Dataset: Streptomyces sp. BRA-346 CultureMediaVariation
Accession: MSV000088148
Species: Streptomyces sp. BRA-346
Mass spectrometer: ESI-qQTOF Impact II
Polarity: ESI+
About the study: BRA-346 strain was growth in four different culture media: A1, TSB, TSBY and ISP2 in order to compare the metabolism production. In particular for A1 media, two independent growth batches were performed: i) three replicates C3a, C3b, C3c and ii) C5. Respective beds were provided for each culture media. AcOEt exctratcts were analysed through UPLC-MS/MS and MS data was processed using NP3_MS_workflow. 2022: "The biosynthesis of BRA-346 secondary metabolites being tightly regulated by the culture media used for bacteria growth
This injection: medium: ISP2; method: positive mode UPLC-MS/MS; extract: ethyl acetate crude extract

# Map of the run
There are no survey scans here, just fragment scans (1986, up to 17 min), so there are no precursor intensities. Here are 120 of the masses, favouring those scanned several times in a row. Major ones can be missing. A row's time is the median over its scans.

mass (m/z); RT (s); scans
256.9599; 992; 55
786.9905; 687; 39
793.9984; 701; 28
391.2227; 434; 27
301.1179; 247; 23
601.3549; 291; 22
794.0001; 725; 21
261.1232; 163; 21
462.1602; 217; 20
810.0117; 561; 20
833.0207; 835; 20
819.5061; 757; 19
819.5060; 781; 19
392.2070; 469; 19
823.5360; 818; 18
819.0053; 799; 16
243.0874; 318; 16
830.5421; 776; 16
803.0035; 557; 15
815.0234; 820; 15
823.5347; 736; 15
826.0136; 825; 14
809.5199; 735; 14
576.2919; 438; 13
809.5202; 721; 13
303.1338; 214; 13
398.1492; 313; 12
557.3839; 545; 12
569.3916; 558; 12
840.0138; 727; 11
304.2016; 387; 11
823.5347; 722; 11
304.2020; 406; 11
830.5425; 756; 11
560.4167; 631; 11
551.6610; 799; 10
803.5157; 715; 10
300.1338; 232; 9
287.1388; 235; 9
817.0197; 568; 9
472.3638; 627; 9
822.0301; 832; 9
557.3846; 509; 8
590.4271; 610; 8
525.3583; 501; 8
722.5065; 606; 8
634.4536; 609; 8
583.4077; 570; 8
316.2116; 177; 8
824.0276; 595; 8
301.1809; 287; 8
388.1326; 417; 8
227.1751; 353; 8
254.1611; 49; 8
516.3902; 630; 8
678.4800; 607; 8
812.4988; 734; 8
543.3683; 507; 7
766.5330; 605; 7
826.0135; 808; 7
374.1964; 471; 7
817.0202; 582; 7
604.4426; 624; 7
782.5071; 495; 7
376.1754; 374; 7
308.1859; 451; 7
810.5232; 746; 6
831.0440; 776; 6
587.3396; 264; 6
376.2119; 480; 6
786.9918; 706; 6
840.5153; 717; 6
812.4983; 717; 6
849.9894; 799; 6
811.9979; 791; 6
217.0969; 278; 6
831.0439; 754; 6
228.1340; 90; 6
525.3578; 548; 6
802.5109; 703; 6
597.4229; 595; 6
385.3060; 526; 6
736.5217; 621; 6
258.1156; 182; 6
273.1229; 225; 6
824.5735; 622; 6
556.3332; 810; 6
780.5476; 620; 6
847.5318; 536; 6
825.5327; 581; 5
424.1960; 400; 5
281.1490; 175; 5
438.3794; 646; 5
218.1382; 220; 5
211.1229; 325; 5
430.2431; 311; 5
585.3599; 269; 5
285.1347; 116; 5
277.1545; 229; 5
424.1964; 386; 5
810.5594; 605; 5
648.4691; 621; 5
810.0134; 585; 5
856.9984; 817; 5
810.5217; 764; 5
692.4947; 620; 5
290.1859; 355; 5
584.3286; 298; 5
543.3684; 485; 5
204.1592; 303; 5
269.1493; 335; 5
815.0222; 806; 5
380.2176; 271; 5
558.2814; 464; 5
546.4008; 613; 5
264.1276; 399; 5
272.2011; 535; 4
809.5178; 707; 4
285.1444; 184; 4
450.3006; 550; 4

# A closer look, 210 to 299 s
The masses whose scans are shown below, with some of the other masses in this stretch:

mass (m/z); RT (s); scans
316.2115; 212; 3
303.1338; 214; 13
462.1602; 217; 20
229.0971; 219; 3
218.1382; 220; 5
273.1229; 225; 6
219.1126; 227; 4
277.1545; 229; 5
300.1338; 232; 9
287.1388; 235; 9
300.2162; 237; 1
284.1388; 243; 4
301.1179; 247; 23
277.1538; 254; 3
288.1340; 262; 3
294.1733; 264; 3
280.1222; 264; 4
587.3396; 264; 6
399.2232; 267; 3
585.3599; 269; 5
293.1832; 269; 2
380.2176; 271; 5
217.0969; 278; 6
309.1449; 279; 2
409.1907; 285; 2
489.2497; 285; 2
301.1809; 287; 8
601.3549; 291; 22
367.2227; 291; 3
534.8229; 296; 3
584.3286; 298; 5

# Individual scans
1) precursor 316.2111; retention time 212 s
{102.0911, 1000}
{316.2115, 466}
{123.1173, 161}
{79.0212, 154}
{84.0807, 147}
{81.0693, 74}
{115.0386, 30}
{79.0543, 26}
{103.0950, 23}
Ion C16H30NO5+, likely [M+H]+ of C16H29NO5; structure open. (p = 0.89). Likely class: Fatty Acyls.
Possible structures for C16H29NO5 [M+H]+ (probability):
- COC(=O)CCC(=O)OCCN1C(C)(C)CC(O)CC1(C)C 0.11
- CC1(C)CC(OC(=O)CCCC(=O)O)CC(C)(C)N1CCO (in silico) 0.03
- COC(=O)CCC(=O)OC1CC(C)(C)N(CCO)C(C)(C)C1 (in silico) 0.03
- something else 0.83
Assigned peaks:
- 316.2115: precursor
- 123.1173: C9H15+
- 102.0911: C5H12NO+
- 84.0807: C5H10N+
- 81.0693: C6H9+

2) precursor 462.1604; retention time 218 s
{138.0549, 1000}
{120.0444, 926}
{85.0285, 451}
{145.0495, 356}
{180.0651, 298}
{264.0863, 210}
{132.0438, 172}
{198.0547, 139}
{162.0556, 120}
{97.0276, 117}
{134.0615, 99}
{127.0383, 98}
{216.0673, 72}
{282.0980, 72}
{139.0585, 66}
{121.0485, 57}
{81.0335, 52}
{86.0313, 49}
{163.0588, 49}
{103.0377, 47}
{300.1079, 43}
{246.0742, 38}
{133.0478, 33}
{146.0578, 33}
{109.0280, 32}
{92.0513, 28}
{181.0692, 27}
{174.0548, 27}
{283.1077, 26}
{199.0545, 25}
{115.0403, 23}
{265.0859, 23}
Ion C19H28NO12+, likely [M+H]+ of C19H27NO12; structure open. (p = 1.00). Likely class: Benzene and substituted derivatives.
Assigned peaks:
- 300.1079: C13H18NO7+
- 282.0980: C13H16NO6+
- 264.0863: C13H14NO5+
- 198.0547: C12H8NO2+
- 180.0651: C9H10NO3+
- 162.0556: C9H8NO2+
- 145.0495: C6H9O4+
- 138.0549: C7H8NO2+
- 132.0438: C8H6NO+
- 127.0383: C6H7O3+
- 120.0444: C7H6NO+
- 97.0276: C5H5O2+
- 85.0285: C4H5O2+
- 81.0335: C5H5O+

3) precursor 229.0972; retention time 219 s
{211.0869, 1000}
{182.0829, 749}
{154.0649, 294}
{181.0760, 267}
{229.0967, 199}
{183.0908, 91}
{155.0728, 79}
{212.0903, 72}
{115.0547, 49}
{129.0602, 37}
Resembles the [M+H]+ spectrum of Velnacrine (Nc1c2c(nc3ccccc13)CCCC2O, m/z 215.1179); the precursor differs by +O -H2. 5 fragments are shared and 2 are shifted. So [M+H]+ of C13H12N2O2. Reads as CH2 oxidized to a carbonyl. Treat the relationship as a lead only.
Assigned peaks:
- 229.0967: precursor
- 211.0869: C13H11N2O+ (loss of H2O)
- 183.0908: C12H11N2+ (loss of CH2O2)
- 182.0829: C12H10N2+•
- 181.0760: C12H9N2+ (loss of CH4O2)
- 154.0649: C11H8N+ (loss of C2H5NO2)
- 115.0547: C9H7+

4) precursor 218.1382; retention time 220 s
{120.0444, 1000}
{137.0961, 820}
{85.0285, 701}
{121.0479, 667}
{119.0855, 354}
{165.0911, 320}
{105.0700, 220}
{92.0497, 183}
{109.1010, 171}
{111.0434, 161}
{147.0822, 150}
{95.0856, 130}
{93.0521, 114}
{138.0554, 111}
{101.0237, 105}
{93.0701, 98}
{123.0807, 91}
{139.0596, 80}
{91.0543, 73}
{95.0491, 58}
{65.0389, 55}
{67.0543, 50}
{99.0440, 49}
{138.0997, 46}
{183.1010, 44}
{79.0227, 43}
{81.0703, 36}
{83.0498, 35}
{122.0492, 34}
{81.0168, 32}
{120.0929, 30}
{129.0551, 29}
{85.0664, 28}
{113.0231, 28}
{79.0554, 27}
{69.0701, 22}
Ion formula C10H20NO4+; adduct and structure open. (p = 1.00).
Assigned peaks:
- 183.1010: C10H15O3+ (loss of H2O + NH3)
- 165.0911: C10H13O2+ (loss of 2 H2O + NH3)
- 137.0961: C9H13O+
- 123.0807: C8H11O+
- 119.0855: C9H11+
- 111.0434: C6H7O2+
- 109.1010: C8H13+
- 105.0700: C8H9+
- 101.0237: C4H5O3+
- 99.0440: C5H7O2+
- 95.0856: C7H11+
- 95.0491: C6H7O+
- 93.0701: C7H9+
- 91.0543: C7H7+
- 85.0285: C4H5O2+
- 67.0543: C5H7+
- 65.0389: C5H5+

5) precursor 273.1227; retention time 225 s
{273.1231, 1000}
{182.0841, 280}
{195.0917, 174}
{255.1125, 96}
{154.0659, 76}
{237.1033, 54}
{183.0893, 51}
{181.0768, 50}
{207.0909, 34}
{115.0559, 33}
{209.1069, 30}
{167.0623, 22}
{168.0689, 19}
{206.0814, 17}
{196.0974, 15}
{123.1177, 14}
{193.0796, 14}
Ion C15H17N2O3+, likely [M+H]+ of C15H16N2O3; structure open. (p = 1.00).
Possible structures for C15H16N2O3 [M+H]+ (probability):
- 4-(9H-Pyrido[3,4-b]indol-1-yl)-1,2,4-butanetriol, OCC(O)CC(O)c1nccc2c1[nH]c1ccccc12 0.19
- OCC(O)C(O)Cc1nccc2c1[nH]c1ccccc12 (in silico) 0.12
- something else 0.69
Assigned peaks:
- 273.1231: precursor
- 255.1125: C15H15N2O2+ (loss of H2O)
- 237.1033: C15H13N2O+ (loss of 2 H2O)
- 209.1069: C14H13N2+ (loss of CH2O2 + H2O)
- 207.0909: C14H11N2+
- 206.0814: C11H12NO3+ (loss of C4H5N)
- 195.0917: C13H11N2+ (loss of C2H6O3)
- 182.0841: C12H10N2+•
- 181.0768: C12H9N2+ (loss of C3H8O3)
- 154.0659: C11H8N+

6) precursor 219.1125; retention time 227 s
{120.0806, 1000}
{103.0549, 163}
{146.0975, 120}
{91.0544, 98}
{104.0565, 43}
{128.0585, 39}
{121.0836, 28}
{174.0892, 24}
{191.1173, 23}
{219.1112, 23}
Ion C12H15N2O2+, likely [M+H]+ of C12H14N2O2; structure open. (p = 0.99). Likely class: Carboxylic acids and derivatives.
Possible structures for C12H14N2O2 [M+H]+ (probability):
- Cyclo(L-Phe-Ala), CC1NC(=O)C(Cc2ccccc2)NC1=O 0.45
- something else 0.55
Assigned peaks:
- 219.1112: precursor
- 146.0975: C10H12N+ (loss of C2H3NO2)
- 120.0806: C8H10N+ (loss of C4H5NO2)
- 103.0549: C8H7+
- 91.0544: C7H7+

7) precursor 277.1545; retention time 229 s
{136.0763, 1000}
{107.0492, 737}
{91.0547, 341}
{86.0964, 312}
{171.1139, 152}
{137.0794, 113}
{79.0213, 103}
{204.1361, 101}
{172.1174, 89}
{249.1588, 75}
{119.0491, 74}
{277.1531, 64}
Level 2: Cyclo(Tyr-Leu) | C15H20N2O3 | [M+H]+ | CC(C)CC1NC(=O)C(Cc2ccc(O)cc2)NC1=O A positional isomer or stereoisomer could give the same spectrum. Belongs to Carboxylic acids and derivatives.
Assigned peaks:
- 277.1531: precursor
- 249.1588: C14H21N2O2+ (loss of CO)
- 171.1139: C8H15N2O2+
- 136.0763: C8H10NO+
- 119.0491: C8H7O+
- 107.0492: C7H7O+
- 91.0547: C7H7+
- 86.0964: C5H12N+

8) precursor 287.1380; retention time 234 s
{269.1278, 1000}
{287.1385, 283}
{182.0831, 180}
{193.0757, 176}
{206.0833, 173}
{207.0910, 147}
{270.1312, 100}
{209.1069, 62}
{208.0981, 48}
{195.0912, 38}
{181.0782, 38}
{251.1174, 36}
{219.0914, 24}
Ion C16H19N2O3+, likely [M+H]+ of C16H18N2O3; structure open. (p = 0.99). Likely class: Harmala alkaloids.
Possible structures for C16H18N2O3 [M+H]+ (probability):
- 5-(9H-pyrido[3,4-b]indol-1-yl)pentane-1,2,5-triol, OCC(O)CCC(O)c1nccc2c1[nH]c1ccccc12 (in silico) 0.08
- OCC(O)C(O)CCc1nccc2c1[nH]c1ccccc12 (in silico) 0.05
- something else 0.87
Assigned peaks:
- 287.1385: precursor
- 269.1278: C16H17N2O2+ (loss of H2O)
- 209.1069: C14H13N2+ (loss of C2H6O3)
- 208.0981: C11H14NO3+ (loss of C5H5N)
- 207.0910: C14H11N2+
- 206.0833: C14H10N2+•
- 193.0757: C13H9N2+
- 182.0831: C12H10N2+•

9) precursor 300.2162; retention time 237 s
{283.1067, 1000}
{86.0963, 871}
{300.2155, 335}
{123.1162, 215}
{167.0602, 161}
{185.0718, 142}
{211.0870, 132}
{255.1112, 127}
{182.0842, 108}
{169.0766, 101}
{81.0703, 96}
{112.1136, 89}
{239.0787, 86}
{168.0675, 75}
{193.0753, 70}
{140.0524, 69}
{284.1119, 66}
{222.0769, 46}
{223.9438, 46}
Ion formula C16H30NO4+; adduct and structure open. This scan alone may not settle the call. Some main peaks are unassigned, so the spectrum may be mixed.

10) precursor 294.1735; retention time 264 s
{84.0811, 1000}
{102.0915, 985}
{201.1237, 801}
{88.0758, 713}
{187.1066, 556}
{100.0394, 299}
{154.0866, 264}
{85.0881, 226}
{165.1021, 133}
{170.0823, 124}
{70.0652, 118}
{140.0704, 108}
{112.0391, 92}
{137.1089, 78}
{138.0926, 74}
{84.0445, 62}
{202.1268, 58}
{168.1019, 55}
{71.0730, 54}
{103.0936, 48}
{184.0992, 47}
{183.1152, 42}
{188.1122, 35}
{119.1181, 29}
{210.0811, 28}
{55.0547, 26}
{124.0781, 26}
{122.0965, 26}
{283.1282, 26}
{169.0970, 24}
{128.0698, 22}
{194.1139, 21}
By mass alone: 88.0758 C4H10NO+, 84.0811 C5H10N+, 84.0445 C4H6NO+, 70.0652 C4H8N+. Possible markers: 84.0811 (lysine or pipecolate immonium). Formula: undetermined. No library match.

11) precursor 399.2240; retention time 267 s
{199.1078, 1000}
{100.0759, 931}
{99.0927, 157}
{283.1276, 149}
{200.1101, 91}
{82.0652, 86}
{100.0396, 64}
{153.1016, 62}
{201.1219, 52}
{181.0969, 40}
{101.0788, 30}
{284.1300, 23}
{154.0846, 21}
By mass alone: 100.0396 C4H6NO2+, 99.0927 C5H11N2+, 82.0652 C5H8N+. Candidate ion formulas, none certain: C18H31N4O6+, score 0.13. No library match.

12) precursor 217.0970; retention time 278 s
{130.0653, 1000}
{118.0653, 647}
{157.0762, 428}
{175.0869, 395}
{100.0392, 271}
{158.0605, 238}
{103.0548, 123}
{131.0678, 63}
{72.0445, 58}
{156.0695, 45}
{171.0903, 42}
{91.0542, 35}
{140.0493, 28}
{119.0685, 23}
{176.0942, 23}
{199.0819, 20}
[M+H]+ of C12H12N2O2, probably N-Acetyl-beta-oxotryptamine, CC(=O)NCC(=O)c1c[nH]c2ccccc12. (p = 0.71). Likely class: Indoles and derivatives.
Possible structures for C12H12N2O2 [M+H]+ (probability):
- N-Acetyl-beta-oxotryptamine, CC(=O)NCC(=O)c1c[nH]c2ccccc12 0.71
- N-[(1S)-1-(1H-indol-3-yl)-2-oxoethyl]acetamide, CC(=O)NC(C=O)c1c[nH]c2ccccc12 0.04
- something else 0.25
Assigned peaks:
- 175.0869: C10H11N2O+ (loss of C2H2O)
- 158.0605: C10H8NO+ (loss of C2H5NO)
- 157.0762: C10H9N2+ (loss of C2H4O2)
- 130.0653: C9H8N+ indolylmethyl (quinolinium)
- 118.0653: C8H8N+ (loss of C4H5NO2)
- 103.0548: C8H7+
- 100.0392: C4H6NO2+
- 72.0445: C3H6NO+

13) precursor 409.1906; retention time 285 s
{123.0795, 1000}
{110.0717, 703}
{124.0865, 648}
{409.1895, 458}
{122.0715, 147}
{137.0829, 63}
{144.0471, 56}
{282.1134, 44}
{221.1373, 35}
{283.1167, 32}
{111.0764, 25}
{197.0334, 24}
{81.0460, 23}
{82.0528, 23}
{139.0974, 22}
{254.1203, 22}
By mass alone: 124.0865 C6H10N3+. Candidate ion formulas, none certain: C19H29N4O4S+, score 0.10. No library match.

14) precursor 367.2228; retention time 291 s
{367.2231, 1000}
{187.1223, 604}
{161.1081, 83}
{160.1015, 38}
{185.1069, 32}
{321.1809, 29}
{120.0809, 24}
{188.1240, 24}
Candidate ion formulas, none certain: C19H31N2O5+, score 0.64. If right, neutral C19H30N2O5, [M+H]+. If C19H31N2O5+: fragments: 321.1809 C17H25N2O4+, 187.1223 C12H15N2+, 185.1069 C12H13N2+, 161.1081 C10H13N2+. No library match.

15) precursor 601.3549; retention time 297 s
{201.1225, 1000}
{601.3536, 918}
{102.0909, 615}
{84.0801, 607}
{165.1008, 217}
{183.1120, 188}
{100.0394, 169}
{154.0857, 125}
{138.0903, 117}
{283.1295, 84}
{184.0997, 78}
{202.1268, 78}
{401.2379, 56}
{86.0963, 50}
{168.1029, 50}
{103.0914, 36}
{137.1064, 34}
Neutral formula C27H48N6O9 ([M+H]+); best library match deferrioxamine E, SMILES C1CCNC(=O)CCC(=O)N(O)CCCCCNC(=O)CCC(=O)N(O)CCCCCNC(=O)CCC(=O)N(O)CC1. Belongs to Macrolactams.
Assigned peaks:
- 601.3536: precursor
- 201.1225: C9H17N2O3+
- 183.1120: C9H15N2O2+
- 168.1029: C9H14NO2+
- 165.1008: C7H11N5+•
- 154.0857: C8H12NO2+
- 137.1064: C8H13N2+
- 102.0909: C5H12NO+
- 100.0394: C4H6NO2+
- 86.0963: C5H12N+
- 84.0801: C5H10N+

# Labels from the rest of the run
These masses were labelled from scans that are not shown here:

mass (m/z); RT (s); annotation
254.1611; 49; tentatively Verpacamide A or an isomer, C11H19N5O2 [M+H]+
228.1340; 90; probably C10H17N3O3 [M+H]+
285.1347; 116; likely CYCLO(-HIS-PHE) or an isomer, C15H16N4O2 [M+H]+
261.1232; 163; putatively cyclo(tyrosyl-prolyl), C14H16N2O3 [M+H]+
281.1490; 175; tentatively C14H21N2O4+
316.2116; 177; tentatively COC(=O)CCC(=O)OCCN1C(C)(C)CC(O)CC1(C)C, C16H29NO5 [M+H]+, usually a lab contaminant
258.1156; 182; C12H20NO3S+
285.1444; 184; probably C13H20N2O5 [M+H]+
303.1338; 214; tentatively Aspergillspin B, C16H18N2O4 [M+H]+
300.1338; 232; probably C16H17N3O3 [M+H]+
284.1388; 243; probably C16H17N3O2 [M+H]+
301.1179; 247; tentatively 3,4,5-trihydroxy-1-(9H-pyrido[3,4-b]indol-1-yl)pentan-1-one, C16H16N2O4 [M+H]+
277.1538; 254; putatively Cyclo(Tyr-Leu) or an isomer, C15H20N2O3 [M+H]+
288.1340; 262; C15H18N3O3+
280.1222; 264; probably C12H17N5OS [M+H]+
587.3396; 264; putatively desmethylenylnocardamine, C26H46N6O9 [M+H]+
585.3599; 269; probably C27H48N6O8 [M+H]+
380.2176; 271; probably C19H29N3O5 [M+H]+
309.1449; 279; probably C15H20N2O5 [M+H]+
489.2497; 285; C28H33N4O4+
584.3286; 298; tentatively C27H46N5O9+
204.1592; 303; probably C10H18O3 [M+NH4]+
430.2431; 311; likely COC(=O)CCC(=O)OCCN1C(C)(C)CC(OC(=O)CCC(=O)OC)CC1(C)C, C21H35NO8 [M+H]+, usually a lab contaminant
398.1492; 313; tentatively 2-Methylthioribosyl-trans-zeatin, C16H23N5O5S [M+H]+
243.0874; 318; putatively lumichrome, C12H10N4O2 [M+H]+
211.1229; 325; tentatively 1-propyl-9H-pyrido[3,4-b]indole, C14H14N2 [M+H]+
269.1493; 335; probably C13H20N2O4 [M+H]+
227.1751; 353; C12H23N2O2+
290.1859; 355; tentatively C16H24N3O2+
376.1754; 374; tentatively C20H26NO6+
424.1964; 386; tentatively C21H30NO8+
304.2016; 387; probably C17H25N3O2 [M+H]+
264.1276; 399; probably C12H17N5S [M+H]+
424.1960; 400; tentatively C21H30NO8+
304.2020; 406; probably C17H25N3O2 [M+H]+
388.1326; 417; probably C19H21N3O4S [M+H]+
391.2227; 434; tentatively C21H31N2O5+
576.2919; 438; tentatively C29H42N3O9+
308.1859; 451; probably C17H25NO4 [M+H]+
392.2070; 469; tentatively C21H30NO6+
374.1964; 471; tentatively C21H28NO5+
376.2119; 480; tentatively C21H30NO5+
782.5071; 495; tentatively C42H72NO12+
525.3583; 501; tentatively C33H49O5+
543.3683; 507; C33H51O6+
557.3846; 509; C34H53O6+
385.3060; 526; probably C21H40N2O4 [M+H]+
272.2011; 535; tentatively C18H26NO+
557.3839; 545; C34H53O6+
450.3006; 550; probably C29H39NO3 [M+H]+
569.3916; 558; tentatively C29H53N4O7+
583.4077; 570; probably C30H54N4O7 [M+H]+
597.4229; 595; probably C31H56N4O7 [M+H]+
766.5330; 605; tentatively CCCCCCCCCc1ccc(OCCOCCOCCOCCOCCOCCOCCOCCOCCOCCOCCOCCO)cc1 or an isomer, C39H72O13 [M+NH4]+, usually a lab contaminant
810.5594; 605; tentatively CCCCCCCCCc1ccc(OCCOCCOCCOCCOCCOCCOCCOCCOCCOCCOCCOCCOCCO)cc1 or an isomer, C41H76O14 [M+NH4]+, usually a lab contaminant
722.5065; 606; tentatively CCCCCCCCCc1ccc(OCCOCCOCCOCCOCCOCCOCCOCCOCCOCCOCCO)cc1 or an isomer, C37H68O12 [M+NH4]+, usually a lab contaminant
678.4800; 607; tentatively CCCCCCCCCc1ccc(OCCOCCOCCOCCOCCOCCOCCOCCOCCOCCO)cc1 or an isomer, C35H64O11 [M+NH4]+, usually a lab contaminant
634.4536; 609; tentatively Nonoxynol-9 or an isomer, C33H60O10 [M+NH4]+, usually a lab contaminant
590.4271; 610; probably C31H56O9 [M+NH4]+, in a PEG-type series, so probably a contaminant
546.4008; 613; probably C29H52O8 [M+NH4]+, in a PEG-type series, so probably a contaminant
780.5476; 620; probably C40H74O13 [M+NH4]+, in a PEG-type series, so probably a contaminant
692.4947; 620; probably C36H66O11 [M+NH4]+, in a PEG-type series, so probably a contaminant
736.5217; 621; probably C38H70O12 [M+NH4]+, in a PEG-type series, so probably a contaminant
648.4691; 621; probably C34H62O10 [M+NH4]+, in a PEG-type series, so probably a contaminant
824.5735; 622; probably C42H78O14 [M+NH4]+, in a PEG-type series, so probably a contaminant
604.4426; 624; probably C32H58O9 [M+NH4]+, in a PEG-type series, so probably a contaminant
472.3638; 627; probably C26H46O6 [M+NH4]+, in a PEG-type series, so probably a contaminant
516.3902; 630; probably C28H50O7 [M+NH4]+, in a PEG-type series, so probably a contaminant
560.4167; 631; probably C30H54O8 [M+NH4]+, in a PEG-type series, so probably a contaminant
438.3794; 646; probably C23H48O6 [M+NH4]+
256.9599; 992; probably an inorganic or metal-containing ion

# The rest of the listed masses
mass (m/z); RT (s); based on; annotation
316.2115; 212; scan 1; probably C16H29NO5 [M+H]+
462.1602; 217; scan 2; probably C19H27NO12 [M+H]+
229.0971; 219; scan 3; probably C13H12N2O2 [M+H]+
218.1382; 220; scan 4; C10H20NO4+
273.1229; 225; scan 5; probably C15H16N2O3 [M+H]+
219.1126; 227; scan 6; probably C12H14N2O2 [M+H]+
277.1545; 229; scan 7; putatively Cyclo(Tyr-Leu) or an isomer, C15H20N2O3 [M+H]+
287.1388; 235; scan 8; probably C16H18N2O3 [M+H]+
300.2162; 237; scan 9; probably C16H30NO4+ (the spectrum may be mixed)
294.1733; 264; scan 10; unknown
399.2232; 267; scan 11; unknown
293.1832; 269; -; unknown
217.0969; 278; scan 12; likely N-Acetyl-beta-oxotryptamine, C12H12N2O2 [M+H]+
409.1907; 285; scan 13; unknown
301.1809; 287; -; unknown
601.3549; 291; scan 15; putatively deferrioxamine E, C27H48N6O9 [M+H]+
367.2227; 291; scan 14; unknown
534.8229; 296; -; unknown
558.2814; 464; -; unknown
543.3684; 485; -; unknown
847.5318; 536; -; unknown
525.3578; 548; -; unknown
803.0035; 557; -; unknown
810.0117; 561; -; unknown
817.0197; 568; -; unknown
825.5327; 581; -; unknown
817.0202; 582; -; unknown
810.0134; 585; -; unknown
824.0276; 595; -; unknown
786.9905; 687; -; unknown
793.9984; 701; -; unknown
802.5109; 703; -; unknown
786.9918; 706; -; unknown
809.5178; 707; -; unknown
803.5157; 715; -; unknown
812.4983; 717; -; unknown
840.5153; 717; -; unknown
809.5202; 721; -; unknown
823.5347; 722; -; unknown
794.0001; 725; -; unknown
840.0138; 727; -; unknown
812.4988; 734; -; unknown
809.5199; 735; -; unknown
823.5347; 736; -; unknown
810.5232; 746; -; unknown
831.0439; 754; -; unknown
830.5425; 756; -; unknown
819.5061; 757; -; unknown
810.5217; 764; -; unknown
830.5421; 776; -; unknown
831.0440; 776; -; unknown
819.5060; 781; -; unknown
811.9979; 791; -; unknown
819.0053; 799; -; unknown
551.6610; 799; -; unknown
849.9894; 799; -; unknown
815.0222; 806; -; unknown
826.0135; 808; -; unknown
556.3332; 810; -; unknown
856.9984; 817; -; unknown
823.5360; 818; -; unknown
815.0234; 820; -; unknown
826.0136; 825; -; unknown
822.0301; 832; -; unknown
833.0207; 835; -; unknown